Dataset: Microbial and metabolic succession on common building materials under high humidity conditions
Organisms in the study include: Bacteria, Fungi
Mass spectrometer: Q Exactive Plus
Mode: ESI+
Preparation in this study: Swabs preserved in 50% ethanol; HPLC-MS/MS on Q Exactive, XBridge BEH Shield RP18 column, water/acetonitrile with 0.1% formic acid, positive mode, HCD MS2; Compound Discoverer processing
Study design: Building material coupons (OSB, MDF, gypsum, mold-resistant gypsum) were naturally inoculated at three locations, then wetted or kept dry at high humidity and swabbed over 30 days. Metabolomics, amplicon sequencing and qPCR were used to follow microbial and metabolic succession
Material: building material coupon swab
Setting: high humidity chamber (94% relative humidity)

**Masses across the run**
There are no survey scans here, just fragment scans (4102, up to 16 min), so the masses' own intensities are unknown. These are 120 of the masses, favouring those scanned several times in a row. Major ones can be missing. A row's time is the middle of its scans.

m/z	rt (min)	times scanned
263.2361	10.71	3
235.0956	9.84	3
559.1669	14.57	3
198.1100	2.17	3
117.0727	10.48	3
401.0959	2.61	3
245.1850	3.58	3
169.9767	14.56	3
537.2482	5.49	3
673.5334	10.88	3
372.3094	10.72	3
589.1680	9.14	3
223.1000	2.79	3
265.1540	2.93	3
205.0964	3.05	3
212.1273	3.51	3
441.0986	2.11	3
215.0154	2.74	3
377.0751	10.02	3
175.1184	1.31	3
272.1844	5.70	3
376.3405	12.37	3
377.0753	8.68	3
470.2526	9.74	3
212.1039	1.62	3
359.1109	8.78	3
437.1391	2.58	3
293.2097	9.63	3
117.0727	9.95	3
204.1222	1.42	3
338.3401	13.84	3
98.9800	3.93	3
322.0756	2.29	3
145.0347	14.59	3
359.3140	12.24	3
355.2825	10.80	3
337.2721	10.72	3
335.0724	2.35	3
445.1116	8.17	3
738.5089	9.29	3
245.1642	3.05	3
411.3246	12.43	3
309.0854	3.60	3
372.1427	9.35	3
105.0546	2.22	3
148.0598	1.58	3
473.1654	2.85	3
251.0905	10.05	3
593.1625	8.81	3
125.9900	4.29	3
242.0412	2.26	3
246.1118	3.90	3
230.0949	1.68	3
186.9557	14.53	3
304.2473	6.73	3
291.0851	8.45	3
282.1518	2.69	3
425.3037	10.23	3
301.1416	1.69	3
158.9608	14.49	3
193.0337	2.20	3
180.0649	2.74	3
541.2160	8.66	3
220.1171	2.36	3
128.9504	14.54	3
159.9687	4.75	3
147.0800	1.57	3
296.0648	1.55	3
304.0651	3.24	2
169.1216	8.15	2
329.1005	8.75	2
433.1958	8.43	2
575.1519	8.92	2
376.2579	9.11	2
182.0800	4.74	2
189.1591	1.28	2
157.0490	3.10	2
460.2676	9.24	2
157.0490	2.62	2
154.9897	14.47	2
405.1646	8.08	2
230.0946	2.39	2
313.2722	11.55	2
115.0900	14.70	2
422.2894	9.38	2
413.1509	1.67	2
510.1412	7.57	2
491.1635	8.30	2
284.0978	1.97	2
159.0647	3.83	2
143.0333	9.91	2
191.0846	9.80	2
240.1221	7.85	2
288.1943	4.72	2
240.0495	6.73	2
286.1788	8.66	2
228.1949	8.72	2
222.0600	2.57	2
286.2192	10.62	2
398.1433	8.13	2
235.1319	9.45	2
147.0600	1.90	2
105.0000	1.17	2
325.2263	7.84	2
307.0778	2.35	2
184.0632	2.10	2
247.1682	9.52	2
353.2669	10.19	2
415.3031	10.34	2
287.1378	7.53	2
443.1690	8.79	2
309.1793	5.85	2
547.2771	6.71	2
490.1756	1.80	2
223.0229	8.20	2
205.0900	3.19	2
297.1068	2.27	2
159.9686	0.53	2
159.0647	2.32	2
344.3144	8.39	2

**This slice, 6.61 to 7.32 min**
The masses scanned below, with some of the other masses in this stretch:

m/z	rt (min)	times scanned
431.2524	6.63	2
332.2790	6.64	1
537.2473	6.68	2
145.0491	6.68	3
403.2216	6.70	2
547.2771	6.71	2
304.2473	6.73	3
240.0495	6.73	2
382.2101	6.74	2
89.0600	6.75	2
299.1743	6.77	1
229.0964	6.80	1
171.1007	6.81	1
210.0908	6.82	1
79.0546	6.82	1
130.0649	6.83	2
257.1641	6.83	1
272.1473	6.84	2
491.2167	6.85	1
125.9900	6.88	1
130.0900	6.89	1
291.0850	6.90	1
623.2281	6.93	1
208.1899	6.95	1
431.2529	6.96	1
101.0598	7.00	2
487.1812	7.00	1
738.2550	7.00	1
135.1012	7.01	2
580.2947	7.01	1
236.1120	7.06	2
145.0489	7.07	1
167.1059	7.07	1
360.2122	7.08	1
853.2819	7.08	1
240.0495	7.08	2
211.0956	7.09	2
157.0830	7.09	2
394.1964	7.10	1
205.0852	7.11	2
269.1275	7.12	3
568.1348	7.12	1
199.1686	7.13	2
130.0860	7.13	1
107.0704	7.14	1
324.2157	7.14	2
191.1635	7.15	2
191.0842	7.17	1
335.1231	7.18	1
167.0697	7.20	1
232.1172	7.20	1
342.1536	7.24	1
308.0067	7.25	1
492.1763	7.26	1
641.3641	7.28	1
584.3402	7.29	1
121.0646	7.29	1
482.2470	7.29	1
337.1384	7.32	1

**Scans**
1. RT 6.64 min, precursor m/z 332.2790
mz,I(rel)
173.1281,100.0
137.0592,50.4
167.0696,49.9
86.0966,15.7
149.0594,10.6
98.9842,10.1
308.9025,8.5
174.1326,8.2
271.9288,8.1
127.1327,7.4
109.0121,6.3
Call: Best ion formula, uncertain: C18H38NO4+. This spectrum alone may not be enough to confirm it.

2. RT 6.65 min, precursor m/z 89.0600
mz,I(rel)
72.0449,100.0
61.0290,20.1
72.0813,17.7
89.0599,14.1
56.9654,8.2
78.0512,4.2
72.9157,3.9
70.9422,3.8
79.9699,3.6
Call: Losses from the precursor: C2H4 to 61.0290. Low-mass fragments fit 61.0290 C2H5O2+.

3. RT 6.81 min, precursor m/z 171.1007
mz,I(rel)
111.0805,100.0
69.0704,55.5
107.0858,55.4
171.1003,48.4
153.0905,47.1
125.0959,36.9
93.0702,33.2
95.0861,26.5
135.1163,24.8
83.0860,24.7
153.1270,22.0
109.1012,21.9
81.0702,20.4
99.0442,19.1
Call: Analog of 6-[(2Z)-pent-2-en-1-yl]oxan-2-one (CCC=CCC1CCCC(=O)O1); mass difference +1.9793, +O -CH2. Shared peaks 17, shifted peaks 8. So [M+H]+ of C9H14O3. The link is tentative.
Fragment ions:
  171.1003 C9H15O3+ (precursor)
  153.0905 C9H13O2+
  125.0959 C8H13O+
  111.0805 C7H11O+
  109.1012 C8H13+
  107.0858 C8H11+
  99.0442 C5H7O2+
  95.0861 C7H11+
  93.0702 C7H9+
  83.0860 C6H11+
  81.0702 C6H9+
  69.0704 C5H9+

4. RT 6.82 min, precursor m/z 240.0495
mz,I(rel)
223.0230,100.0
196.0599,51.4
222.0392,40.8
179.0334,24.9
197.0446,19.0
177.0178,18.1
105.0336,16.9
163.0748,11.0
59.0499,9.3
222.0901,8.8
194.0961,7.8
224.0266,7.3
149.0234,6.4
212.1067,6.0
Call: The ion is C10H10NO6+.
Fragment ions:
  223.0230 C10H7O6+
  222.0392 C10H8NO5+
  197.0446 C9H9O5+
  196.0599 C9H10NO4+
  179.0334 C9H7O4+
  177.0178 C9H5O4+
  149.0234 C8H5O3+
  105.0336 C7H5O+

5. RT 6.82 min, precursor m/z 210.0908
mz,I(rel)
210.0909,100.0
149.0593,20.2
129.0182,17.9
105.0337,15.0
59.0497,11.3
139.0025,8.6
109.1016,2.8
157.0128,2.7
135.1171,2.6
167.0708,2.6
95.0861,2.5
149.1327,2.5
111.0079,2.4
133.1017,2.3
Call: Low-mass fragments fit 167.0708 C9H11O3+, 135.1171 C10H15+, 133.1017 C10H13+, 95.0861 C7H11+, 59.0497 C3H7O+.

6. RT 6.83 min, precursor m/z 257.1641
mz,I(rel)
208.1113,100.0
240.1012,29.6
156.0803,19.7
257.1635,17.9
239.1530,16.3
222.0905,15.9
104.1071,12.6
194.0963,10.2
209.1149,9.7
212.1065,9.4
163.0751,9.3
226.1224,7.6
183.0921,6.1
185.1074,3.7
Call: C16H21N2O+; most likely C16H20N2O as [M+H]+. No structure assigned.
Fragment ions:
  257.1635 C16H21N2O+ (precursor)
  239.1530 C16H19N2+
  226.1224 C15H16NO+
  212.1065 C14H14NO+
  208.1113 C15H14N+
  194.0963 C14H12N+
  183.0921 C12H11N2+
  156.0803 C11H10N+
  104.1071 C5H14NO+
Possible structures for C16H20N2O [M+H]+ (probability):
  Chanoclavine-I, CNC1Cc2c[nH]c3cccc(c23)C1C=C(C)CO 0.45
  Paliclavine, C=C(C)C(O)C1c2cccc3[nH]cc(c23)CC1NC 0.13
  Fumigaclavine B, CC1CN(C)C2Cc3c[nH]c4cccc(c34)C2C1O 0.08
  other 0.34

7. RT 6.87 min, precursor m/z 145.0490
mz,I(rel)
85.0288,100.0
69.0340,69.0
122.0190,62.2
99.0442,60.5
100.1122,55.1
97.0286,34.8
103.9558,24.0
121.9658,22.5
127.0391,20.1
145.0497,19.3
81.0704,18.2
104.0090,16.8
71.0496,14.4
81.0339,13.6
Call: The ion is C6H9O4+.
Fragment ions:
  145.0497 C6H9O4+ (precursor)
  127.0391 C6H7O3+
  99.0442 C5H7O2+
  97.0286 C5H5O2+
  85.0288 C4H5O2+
  81.0339 C5H5O+
  71.0496 C4H7O+
  69.0340 C4H5O+

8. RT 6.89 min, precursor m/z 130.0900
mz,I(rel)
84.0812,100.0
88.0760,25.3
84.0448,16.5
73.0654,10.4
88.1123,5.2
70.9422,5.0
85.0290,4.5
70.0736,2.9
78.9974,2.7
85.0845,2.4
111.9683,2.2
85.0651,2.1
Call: No confident match or formula.

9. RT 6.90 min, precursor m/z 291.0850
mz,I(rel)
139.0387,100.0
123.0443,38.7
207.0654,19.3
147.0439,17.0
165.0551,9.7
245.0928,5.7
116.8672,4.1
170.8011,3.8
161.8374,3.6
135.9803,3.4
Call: epicatechin, C15H14O6, [M+H]+, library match (level 2). SMILES Oc1cc(O)c2c(c1)OC(c1ccc(O)c(O)c1)C(O)C2 The spectrum does not separate it from 3`,4,4`,5,7-Pentahydroxyflavan (Oc1cc(O)c2c(c1)OC(c1ccc(O)c(O)c1)CC2O).
Fragment ions:
  207.0654 C11H11O4+
  165.0551 C9H9O3+
  147.0439 C9H7O2+
  139.0387 C7H7O3+
  123.0443 C7H7O2+

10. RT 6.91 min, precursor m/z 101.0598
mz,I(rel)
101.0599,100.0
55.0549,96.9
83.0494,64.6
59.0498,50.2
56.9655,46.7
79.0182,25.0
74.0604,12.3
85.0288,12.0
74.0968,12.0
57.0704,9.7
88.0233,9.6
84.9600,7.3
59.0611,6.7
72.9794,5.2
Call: The ion is C5H9O2+. Possibly formed in the source.
Fragment ions:
  101.0599 C5H9O2+ (precursor)
  85.0288 C4H5O2+
  83.0494 C5H7O+
  59.0498 C3H7O+
  57.0704 C4H9+
  55.0549 C4H7+

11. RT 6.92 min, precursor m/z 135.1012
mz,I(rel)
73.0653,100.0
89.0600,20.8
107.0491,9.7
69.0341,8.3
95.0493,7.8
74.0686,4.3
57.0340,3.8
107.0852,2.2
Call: The ion is C6H15O3+.
Fragment ions:
  89.0600 C4H9O2+
  73.0653 C4H9O+
  69.0341 C4H5O+

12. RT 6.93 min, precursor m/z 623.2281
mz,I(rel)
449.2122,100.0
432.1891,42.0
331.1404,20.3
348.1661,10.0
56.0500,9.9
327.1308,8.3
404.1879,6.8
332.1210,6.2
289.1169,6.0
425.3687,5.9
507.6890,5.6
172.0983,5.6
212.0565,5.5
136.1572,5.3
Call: Low-mass fragments fit 56.0500 C3H6N+.

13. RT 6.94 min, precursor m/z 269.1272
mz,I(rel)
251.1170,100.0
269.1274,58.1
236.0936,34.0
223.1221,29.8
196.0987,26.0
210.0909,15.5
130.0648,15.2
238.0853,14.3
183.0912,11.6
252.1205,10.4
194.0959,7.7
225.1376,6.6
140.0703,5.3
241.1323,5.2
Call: The ion is C16H17N2O2+.
Fragment ions:
  269.1274 C16H17N2O2+ (precursor)
  251.1170 C16H15N2O+
  241.1323 C15H17N2O+
  238.0853 C15H12NO2+
  236.0936 C15H12N2O+•
  225.1376 C15H17N2+
  223.1221 C15H15N2+
  210.0909 C14H12NO+
  196.0987 C13H12N2+•
  194.0959 C14H12N+
  183.0912 C12H11N2+
  140.0703 C7H10NO2+
  130.0648 C9H8N+

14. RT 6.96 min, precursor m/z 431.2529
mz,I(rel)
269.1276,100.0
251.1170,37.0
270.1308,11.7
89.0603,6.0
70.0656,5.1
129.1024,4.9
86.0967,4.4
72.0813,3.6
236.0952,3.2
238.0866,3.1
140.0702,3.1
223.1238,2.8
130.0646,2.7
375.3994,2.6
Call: Low-mass fragments fit 89.0603 C4H9O2+, 70.0656 C4H8N+.

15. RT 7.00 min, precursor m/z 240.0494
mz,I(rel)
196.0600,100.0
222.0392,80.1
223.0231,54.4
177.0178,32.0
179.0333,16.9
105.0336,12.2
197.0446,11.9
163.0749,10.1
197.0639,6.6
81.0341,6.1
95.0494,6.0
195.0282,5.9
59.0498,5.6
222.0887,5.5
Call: The ion is C10H10NO6+.
Fragment ions:
  223.0231 C10H7O6+
  222.0392 C10H8NO5+
  197.0446 C9H9O5+
  196.0600 C9H10NO4+
  195.0282 C9H7O5+
  179.0333 C9H7O4+
  177.0178 C9H5O4+
  105.0336 C7H5O+
  95.0494 C6H7O+
  81.0341 C5H5O+

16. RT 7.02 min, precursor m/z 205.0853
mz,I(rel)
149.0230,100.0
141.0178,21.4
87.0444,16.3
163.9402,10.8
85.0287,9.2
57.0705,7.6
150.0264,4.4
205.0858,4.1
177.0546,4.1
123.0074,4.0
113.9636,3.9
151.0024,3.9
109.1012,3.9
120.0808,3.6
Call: Best ion formula, uncertain: C12H13O3+.
Fragment ions:
  205.0858 C12H13O3+ (precursor)
  177.0546 C10H9O3+
  149.0230 C8H5O3+
  87.0444 C4H7O2+
  85.0287 C4H5O2+
  57.0705 C4H9+
Possible structures for C12H14O4 [M+H-H2O]+ (probability):
  Diethyl phthalate, CCOC(=O)c1ccccc1C(=O)OCC 0.26
  Monobutyl phthalate, CCCCOC(=O)c1ccccc1C(=O)O 0.08
  other 0.66

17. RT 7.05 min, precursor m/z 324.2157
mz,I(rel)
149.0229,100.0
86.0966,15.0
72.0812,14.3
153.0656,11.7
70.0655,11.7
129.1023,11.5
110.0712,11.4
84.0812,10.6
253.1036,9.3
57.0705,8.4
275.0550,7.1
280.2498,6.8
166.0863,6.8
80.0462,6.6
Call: The ion is C18H30NO4+.
Fragment ions:
  166.0863 C9H12NO2+
  149.0229 C8H5O3+
  86.0966 C5H12N+
  84.0812 C5H10N+
  72.0812 C4H10N+
  70.0655 C4H8N+
  57.0705 C4H9+

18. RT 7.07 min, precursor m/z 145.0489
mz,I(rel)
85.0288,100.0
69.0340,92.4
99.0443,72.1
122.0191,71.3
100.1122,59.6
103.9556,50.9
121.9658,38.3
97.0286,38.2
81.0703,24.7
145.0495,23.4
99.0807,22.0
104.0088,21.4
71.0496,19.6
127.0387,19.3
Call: The ion is C6H9O4+.
Fragment ions:
  145.0495 C6H9O4+ (precursor)
  127.0387 C6H7O3+
  99.0443 C5H7O2+
  97.0286 C5H5O2+
  85.0288 C4H5O2+
  71.0496 C4H7O+
  69.0340 C4H5O+

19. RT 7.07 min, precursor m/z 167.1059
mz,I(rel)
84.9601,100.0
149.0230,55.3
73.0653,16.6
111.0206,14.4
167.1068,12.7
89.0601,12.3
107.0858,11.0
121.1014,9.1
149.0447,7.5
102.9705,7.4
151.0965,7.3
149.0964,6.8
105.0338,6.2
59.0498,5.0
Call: C10H15O2+; most likely C10H14O2 as [M+H]+. No structure assigned. Much of the strong signal is not assigned to this ion.

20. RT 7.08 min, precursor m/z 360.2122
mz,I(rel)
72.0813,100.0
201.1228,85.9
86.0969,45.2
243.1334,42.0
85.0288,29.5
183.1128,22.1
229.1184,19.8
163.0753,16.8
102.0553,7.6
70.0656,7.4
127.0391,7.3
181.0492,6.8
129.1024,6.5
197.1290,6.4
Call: C16H30N3O6+; most likely C16H29N3O6 as [M+H]+. No structure assigned.
Fragment ions:
  243.1334 C11H19N2O4+
  229.1184 C10H17N2O4+
  201.1228 C9H17N2O3+
  197.1290 C10H17N2O2+
  183.1128 C9H15N2O2+
  181.0492 C9H9O4+
  163.0753 C10H11O2+
  129.1024 C6H13N2O+
  127.0391 C6H7O3+
  102.0553 C4H8NO2+
  86.0969 C5H12N+
  85.0288 C4H5O2+
  72.0813 C4H10N+
  70.0656 C4H8N+

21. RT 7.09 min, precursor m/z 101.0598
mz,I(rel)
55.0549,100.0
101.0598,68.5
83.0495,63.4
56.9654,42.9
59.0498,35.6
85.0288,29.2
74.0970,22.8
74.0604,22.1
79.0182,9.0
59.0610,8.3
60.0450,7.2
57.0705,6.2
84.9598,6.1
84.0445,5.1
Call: The ion is C5H9O2+. Possibly formed in the source.
Fragment ions:
  101.0598 C5H9O2+ (precursor)
  85.0288 C4H5O2+
  83.0495 C5H7O+
  59.0498 C3H7O+
  57.0705 C4H9+
  55.0549 C4H7+

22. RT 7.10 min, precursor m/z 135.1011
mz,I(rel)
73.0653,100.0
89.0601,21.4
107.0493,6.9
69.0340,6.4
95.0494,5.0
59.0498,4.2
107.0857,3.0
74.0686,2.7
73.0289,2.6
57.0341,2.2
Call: [M+H]+ of C6H14O3, probably 2-(2-Ethoxyethoxy)ethanol, CCOCCOCCO.
Fragment ions:
  89.0601 C4H9O2+
  73.0653 C4H9O+
  69.0340 C4H5O+
  59.0498 C3H7O+
Possible structures for C6H14O3 [M+H]+ (probability):
  2-(2-Ethoxyethoxy)ethanol, CCOCCOCCO 0.77
  other 0.23

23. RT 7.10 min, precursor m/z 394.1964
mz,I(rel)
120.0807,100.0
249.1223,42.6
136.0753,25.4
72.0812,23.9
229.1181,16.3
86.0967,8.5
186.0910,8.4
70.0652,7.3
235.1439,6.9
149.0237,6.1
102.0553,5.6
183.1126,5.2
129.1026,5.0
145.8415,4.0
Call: C19H28N3O6+; most likely C19H27N3O6 as [M+H]+. No structure assigned.
Fragment ions:
  249.1223 C13H17N2O3+
  235.1439 C13H19N2O2+
  229.1181 C10H17N2O4+
  186.0910 C12H12NO+
  183.1126 C9H15N2O2+
  149.0237 C8H5O3+
  136.0753 C8H10NO+
  129.1026 C6H13N2O+
  120.0807 C8H10N+
  102.0553 C4H8NO2+
  86.0967 C5H12N+
  72.0812 C4H10N+
  70.0652 C4H8N+
Possible structures for C19H27N3O6 [M+H]+ (probability):
  Phe-Glu-Val, CC(C)C(NC(=O)C(CCC(=O)O)NC(=O)C(N)Cc1ccccc1)C(=O)O 0.24
  Glu-Phe-Val, CC(C)C(NC(=O)C(Cc1ccccc1)NC(=O)C(N)CCC(=O)O)C(=O)O 0.08
  other 0.68

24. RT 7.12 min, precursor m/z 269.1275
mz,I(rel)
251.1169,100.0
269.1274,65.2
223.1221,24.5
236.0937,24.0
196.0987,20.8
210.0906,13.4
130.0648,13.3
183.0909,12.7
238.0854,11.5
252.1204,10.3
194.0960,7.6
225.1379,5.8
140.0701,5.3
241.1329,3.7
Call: C16H17N2O2+; most likely C16H16N2O2 as [M+H]+. No structure assigned.
Fragment ions:
  269.1274 C16H17N2O2+ (precursor)
  251.1169 C16H15N2O+
  238.0854 C15H12NO2+
  236.0937 C15H12N2O+•
  225.1379 C15H17N2+
  223.1221 C15H15N2+
  210.0906 C14H12NO+
  196.0987 C13H12N2+•
  194.0960 C14H12N+
  183.0909 C12H11N2+
  140.0701 C7H10NO2+
  130.0648 C9H8N+
Possible structures for C16H16N2O2 [M+H]+ (probability):
  Rugulovasine B, CNC1Cc2c[nH]c3cccc(c23)C12C=C(C)C(=O)O2 0.48
  CC1=CC2(O)c3cccc4[nH]cc(c34)CC2N(C)C1=O 0.17
  other 0.35

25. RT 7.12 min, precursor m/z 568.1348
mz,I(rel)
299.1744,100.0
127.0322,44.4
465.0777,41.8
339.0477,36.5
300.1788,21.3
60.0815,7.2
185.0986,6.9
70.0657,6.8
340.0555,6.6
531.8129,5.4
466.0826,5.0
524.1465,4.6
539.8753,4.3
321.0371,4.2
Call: Low-mass fragments fit 70.0657 C4H8N+, 60.0815 C3H10N+.

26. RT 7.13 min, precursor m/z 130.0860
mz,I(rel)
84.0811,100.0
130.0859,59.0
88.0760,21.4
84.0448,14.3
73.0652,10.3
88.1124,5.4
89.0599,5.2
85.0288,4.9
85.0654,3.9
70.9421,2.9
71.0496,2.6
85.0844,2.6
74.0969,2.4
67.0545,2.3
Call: C6H12NO2+; most likely C6H11NO2 as [M+H]+. No structure assigned.
Fragment ions:
  130.0859 C6H12NO2+ (precursor)
  89.0599 C4H9O2+
  88.0760 C4H10NO+
  85.0288 C4H5O2+
  84.0811 C5H10N+
  84.0448 C4H6NO+
  73.0652 C4H9O+

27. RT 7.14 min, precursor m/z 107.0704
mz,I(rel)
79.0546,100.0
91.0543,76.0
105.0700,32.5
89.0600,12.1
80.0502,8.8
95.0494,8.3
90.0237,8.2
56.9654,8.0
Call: The ion is C4H11O3+. A better scan would help confirm this. Much of the strong signal is not assigned to this ion.

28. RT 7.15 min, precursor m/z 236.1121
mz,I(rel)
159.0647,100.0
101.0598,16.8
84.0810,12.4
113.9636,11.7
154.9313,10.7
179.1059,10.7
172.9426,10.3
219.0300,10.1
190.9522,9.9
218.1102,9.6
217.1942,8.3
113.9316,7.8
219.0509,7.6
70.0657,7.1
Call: [M+NH4]+ of C9H14O6; best candidate, uncertain: triacetin, CC(=O)OCC(COC(C)=O)OC(C)=O.
Fragment ions:
  159.0647 C7H11O4+
  101.0598 C5H9O2+
Possible structures for C9H14O6 [M+NH4]+ (probability):
  triacetin, CC(=O)OCC(COC(C)=O)OC(C)=O 0.53
  1,1-diacetyloxypropan-2-yl acetate, CC(=O)OC(C)C(OC(C)=O)OC(C)=O 0.07
  other 0.40

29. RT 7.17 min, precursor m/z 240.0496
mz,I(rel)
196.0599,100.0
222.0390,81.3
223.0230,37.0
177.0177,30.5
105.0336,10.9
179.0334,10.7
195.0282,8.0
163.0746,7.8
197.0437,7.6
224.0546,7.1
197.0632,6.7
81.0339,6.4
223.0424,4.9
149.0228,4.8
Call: The ion is C10H10NO6+.
Fragment ions:
  223.0230 C10H7O6+
  222.0390 C10H8NO5+
  197.0437 C9H9O5+
  196.0599 C9H10NO4+
  195.0282 C9H7O5+
  179.0334 C9H7O4+
  177.0177 C9H5O4+
  149.0228 C8H5O3+
  105.0336 C7H5O+
  81.0339 C5H5O+

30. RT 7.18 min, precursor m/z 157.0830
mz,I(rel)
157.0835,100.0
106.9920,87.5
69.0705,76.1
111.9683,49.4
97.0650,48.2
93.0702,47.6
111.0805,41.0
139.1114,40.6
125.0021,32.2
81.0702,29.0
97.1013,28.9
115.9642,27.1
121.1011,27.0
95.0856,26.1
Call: Best ion formula, uncertain: C6H14NaO3+. A better scan would help confirm this. Much of the strong signal is not assigned to this ion.

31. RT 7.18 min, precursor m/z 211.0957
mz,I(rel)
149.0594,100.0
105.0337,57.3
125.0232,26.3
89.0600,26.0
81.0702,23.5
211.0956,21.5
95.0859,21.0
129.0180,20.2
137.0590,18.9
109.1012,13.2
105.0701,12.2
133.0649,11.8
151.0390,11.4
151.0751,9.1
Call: The ion is C11H15O4+.
Fragment ions:
  211.0956 C11H15O4+ (precursor)
  151.0751 C9H11O2+
  151.0390 C8H7O3+
  149.0594 C9H9O2+
  137.0590 C8H9O2+
  133.0649 C9H9O+
  129.0180 C5H5O4+
  125.0232 C6H5O3+
  109.1012 C8H13+
  105.0701 C8H9+
  105.0337 C7H5O+
  95.0859 C7H11+
  89.0600 C4H9O2+
  81.0702 C6H9+

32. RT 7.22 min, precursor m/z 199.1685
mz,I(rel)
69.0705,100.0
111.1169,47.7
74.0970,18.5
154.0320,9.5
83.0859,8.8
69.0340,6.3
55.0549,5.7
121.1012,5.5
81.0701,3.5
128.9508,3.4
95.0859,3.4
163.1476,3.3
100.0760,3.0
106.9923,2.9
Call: C12H23O2+; most likely C12H22O2 as [M+H]+. No structure assigned.
Fragment ions:
  121.1012 C9H13+
  111.1169 C8H15+
  83.0859 C6H11+
  69.0705 C5H9+
  69.0340 C4H5O+
  55.0549 C4H7+

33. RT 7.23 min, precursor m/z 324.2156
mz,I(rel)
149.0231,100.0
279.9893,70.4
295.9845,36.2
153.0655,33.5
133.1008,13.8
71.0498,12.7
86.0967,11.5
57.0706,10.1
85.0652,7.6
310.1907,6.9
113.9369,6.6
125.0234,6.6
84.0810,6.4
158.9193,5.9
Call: [M+NH4]+ of C18H26O4; a weak lead is Dipentyl phthalate, CCCCCOC(=O)c1ccccc1C(=O)OCCCCC or something close to it. Class: Benzene and substituted derivatives.
Fragment ions:
  149.0231 C8H5O3+
  133.1008 C10H13+
  125.0234 C6H5O3+
  85.0652 C5H9O+
  71.0498 C4H7O+
  57.0706 C4H9+
Possible structures for C18H26O4 [M+NH4]+ (probability):
  Dipentyl phthalate, CCCCCOC(=O)c1ccccc1C(=O)OCCCCC 0.32
  Monoisodecyl phthalate, CC(C)CCCCCCCOC(=O)c1ccccc1C(=O)O 0.08
  Decyl hydrogen phthalate, CCCCCCCCCCOC(=O)c1ccccc1C(=O)O 0.05
  other 0.55

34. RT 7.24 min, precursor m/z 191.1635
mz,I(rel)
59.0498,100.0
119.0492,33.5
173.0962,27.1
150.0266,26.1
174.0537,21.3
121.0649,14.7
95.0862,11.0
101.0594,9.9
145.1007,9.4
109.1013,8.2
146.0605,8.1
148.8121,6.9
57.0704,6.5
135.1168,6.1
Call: The ion is C10H23O3+. A better scan would help confirm this.

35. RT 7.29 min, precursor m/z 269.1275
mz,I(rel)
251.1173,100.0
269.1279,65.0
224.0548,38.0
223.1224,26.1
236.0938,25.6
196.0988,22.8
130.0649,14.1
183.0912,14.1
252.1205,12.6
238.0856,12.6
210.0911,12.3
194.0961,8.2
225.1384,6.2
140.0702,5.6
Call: C16H17N2O2+; most likely C16H16N2O2 as [M+H]+. No structure assigned.
Fragment ions:
  269.1279 C16H17N2O2+ (precursor)
  251.1173 C16H15N2O+
  238.0856 C15H12NO2+
  236.0938 C15H12N2O+•
  225.1384 C15H17N2+
  223.1224 C15H15N2+
  210.0911 C14H12NO+
  196.0988 C13H12N2+•
  194.0961 C14H12N+
  183.0912 C12H11N2+
  140.0702 C7H10NO2+
  130.0649 C9H8N+
Possible structures for C16H16N2O2 [M+H]+ (probability):
  Rugulovasine B, CNC1Cc2c[nH]c3cccc(c23)C12C=C(C)C(=O)O2 0.48
  CC1=CC2(O)c3cccc4[nH]cc(c34)CC2N(C)C1=O 0.17
  other 0.35

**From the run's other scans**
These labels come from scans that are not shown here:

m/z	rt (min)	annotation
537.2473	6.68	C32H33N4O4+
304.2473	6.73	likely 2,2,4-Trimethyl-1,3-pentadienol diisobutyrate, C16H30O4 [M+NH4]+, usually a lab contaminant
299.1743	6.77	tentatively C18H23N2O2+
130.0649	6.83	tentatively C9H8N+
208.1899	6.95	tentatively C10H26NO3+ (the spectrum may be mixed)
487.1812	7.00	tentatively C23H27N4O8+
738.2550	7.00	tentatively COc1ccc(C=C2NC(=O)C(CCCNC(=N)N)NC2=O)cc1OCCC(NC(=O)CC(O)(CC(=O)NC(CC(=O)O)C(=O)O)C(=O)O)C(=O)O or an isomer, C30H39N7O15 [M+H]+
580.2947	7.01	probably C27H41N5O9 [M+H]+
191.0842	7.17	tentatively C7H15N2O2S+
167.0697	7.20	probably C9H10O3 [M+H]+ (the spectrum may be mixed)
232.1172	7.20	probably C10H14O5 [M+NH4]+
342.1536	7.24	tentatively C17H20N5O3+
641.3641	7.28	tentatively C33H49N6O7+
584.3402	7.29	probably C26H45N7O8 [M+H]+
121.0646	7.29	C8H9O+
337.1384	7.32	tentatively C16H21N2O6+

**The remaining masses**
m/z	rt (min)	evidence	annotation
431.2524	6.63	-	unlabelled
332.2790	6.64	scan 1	tentatively C18H38NO4+
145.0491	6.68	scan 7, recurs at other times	C6H9O4+ (perhaps background, or a peak's tail)
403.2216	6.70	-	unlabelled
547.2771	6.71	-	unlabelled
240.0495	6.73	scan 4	C10H10NO6+
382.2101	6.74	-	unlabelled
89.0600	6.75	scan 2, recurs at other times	unlabelled (perhaps background, or a peak's tail)
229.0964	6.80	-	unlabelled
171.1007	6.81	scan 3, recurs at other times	probably C9H14O3 [M+H]+ (perhaps background, or a peak's tail)
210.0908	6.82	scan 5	unlabelled
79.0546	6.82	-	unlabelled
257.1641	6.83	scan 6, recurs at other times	probably C16H20N2O [M+H]+ (perhaps background, or a peak's tail)
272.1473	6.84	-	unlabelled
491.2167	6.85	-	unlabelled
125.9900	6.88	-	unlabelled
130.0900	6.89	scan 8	unlabelled
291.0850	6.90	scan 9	putatively epicatechin or an isomer, C15H14O6 [M+H]+
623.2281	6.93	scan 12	unlabelled
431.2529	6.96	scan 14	unlabelled
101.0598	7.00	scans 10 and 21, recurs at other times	C5H9O2+ (perhaps background, or a peak's tail)
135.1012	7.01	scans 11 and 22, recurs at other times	likely 2-(2-Ethoxyethoxy)ethanol, C6H14O3 [M+H]+, usually a lab contaminant (perhaps background, or a peak's tail)
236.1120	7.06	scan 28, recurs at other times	tentatively triacetin, C9H14O6 [M+NH4]+ (perhaps background, or a peak's tail)
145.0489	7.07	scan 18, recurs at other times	C6H9O4+ (perhaps background, or a peak's tail)
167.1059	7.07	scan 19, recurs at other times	probably C10H14O2 [M+H]+ (the spectrum may be mixed) (perhaps background, or a peak's tail)
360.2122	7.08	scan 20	probably C16H29N3O6 [M+H]+
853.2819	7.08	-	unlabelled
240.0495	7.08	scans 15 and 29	C10H10NO6+
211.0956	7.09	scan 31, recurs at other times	C11H15O4+ (perhaps background, or a peak's tail)
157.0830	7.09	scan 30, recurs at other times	tentatively C6H14NaO3+ (the spectrum may be mixed) (perhaps background, or a peak's tail)
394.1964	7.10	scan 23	probably C19H27N3O6 [M+H]+
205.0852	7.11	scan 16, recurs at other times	tentatively C12H13O3+ (perhaps background, or a peak's tail)
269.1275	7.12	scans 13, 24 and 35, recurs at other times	probably C16H16N2O2 [M+H]+ (perhaps background, or a peak's tail)
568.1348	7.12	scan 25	unlabelled
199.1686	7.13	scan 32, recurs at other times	probably C12H22O2 [M+H]+ (perhaps background, or a peak's tail)
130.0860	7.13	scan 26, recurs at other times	probably C6H11NO2 [M+H]+ (perhaps background, or a peak's tail)
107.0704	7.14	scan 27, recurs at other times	probably C4H11O3+ (the spectrum may be mixed) (perhaps background, or a peak's tail)
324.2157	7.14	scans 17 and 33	tentatively Dipentyl phthalate or an isomer, C18H26O4 [M+NH4]+, usually a lab contaminant
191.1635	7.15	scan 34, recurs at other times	probably C10H23O3+ (perhaps background, or a peak's tail)
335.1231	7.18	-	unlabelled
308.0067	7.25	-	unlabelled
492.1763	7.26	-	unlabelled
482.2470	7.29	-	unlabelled